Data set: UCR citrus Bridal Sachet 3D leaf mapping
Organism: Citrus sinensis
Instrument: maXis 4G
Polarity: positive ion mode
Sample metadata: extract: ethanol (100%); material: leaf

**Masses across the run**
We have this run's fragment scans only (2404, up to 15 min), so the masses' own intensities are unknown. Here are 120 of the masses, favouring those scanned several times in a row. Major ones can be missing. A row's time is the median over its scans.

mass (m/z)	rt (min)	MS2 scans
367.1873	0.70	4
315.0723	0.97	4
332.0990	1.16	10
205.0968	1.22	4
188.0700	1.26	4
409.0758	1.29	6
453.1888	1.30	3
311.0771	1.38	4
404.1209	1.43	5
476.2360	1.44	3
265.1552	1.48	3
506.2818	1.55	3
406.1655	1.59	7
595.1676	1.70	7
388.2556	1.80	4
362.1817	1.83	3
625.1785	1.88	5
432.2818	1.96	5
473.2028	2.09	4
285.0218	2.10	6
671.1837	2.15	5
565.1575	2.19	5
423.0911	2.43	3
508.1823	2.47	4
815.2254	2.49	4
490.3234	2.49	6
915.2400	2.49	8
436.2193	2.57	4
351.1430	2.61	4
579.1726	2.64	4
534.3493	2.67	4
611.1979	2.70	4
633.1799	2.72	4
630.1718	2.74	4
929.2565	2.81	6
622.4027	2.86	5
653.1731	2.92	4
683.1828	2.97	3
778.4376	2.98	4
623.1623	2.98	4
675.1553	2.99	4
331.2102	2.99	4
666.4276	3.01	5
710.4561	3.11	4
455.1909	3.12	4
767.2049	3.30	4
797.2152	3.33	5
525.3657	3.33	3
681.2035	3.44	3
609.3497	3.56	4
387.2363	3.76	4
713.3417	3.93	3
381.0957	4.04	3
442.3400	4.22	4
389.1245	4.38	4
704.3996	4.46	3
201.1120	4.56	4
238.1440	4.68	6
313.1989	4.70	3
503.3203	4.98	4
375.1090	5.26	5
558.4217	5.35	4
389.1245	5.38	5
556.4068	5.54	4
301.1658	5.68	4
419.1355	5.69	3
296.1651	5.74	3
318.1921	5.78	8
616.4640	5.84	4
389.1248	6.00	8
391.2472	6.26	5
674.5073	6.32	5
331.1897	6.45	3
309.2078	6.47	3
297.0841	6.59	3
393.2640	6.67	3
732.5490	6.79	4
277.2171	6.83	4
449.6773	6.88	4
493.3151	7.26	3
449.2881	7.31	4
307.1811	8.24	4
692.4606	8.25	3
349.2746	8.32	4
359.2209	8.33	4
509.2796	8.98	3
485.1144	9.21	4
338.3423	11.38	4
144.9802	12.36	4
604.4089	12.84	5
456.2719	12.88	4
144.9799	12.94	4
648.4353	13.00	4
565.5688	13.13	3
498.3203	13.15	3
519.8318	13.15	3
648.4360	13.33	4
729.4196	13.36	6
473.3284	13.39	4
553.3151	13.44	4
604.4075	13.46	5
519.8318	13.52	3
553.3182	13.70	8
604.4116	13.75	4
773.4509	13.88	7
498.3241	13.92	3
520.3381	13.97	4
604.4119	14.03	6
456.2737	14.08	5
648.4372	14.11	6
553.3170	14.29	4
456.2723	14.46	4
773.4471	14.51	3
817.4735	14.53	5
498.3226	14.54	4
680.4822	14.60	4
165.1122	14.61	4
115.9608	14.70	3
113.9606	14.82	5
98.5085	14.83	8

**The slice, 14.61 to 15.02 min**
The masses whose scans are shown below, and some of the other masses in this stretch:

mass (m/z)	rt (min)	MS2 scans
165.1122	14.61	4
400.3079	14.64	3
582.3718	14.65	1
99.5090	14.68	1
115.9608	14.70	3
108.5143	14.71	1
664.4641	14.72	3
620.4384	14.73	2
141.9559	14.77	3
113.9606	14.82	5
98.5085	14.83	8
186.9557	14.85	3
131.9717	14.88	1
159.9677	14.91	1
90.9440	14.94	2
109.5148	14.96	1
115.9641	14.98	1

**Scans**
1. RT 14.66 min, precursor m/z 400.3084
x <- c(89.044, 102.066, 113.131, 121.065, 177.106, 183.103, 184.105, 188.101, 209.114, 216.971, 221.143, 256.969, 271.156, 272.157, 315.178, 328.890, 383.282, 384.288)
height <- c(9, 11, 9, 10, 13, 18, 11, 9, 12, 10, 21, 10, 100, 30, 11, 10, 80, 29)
The ion is C22H42NO5+. This scan alone may not settle the call.

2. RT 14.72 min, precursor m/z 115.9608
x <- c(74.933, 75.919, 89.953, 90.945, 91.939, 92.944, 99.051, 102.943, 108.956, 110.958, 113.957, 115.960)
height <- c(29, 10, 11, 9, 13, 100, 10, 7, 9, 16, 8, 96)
Reads as inorganic or metal-containing ion. (p = 0.80)

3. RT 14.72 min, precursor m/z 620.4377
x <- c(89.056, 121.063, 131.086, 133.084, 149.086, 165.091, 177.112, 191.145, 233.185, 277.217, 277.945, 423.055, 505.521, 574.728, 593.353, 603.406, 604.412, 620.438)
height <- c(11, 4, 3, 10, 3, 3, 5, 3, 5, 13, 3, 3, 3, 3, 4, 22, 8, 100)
Ion formula probably C32H62NO10+. (p = 0.58).
Fragment ions:
  121.063 = C8H9O+
  131.086 = C10H11+
  133.084 = C6H13O3+
  165.091 = C10H13O2+
  177.112 = C8H17O4+
  277.217 = C18H29O2+
  603.406 = C32H59O10+
  620.438 = C32H62NO10+ (precursor)
Possible structures for C32H58O10 [M+NH4]+ (probability):
  CCCCCCCCc1ccc(OCCOCCOCCOCCOCCOCCOCCOCCOCCO)cc1, p=31%
  CC(C)CCCCCc1ccc(OCCOCCOCCOCCOCCOCCOCCOCCOCCO)cc1, p=4%
  other, p=65%

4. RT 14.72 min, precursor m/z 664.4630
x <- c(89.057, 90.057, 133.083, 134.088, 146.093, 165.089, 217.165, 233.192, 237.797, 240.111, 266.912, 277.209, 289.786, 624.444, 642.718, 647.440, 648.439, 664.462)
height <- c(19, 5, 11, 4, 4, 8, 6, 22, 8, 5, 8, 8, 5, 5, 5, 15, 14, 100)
The ion is C34H66NO11+. This scan alone may not settle the call.

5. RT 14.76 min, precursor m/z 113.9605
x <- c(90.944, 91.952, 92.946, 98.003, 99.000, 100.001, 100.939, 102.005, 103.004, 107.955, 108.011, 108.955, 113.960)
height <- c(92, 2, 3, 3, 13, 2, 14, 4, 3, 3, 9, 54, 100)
Reads as inorganic or metal-containing ion. (p = 0.80)

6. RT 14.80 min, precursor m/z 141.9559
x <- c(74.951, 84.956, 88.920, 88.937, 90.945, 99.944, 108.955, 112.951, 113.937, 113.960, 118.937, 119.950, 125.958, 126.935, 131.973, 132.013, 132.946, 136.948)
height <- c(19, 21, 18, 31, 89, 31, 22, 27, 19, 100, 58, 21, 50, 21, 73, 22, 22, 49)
Reads as inorganic or metal-containing ion. (p = 0.80)

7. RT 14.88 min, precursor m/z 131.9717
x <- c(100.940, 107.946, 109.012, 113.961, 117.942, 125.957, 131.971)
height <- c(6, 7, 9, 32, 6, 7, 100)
Reads as inorganic or metal-containing ion. This scan alone may not settle the call. (p = 0.71)

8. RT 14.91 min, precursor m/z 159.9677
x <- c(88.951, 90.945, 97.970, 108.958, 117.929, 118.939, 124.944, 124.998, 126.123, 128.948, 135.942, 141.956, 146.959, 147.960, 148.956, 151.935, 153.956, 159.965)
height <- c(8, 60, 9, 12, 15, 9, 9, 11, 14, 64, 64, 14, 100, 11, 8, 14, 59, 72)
Reads as inorganic or metal-containing ion. (p = 0.80)

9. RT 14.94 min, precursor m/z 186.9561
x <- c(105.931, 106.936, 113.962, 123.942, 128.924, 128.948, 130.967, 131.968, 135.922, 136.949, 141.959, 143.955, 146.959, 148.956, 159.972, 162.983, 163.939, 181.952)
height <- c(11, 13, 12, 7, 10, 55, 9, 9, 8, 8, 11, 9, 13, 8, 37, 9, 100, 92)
Reads as inorganic or metal-containing ion. (p = 0.80)

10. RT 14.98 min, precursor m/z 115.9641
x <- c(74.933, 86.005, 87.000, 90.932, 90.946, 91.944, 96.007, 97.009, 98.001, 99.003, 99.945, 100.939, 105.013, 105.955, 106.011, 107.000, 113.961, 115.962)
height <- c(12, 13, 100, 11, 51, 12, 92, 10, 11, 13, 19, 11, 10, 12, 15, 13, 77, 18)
Reads as inorganic or metal-containing ion. This scan alone may not settle the call. (p = 0.77)

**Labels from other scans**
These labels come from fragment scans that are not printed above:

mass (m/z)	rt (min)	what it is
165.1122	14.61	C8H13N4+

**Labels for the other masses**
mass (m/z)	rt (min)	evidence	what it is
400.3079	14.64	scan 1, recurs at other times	probably C22H42NO5+ (perhaps background, or a peak's tail)
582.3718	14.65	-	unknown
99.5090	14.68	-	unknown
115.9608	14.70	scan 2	probably an inorganic or metal-containing ion
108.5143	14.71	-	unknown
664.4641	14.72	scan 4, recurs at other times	probably C34H66NO11+ (perhaps background, or a peak's tail)
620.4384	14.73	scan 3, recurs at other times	tentatively C32H62NO10+ (perhaps background, or a peak's tail)
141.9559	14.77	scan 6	probably an inorganic or metal-containing ion
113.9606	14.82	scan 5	probably an inorganic or metal-containing ion
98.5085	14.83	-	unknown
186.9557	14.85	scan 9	probably an inorganic or metal-containing ion
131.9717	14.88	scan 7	probably an inorganic or metal-containing ion
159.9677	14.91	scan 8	probably an inorganic or metal-containing ion
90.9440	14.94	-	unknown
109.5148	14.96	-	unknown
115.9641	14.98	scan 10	probably an inorganic or metal-containing ion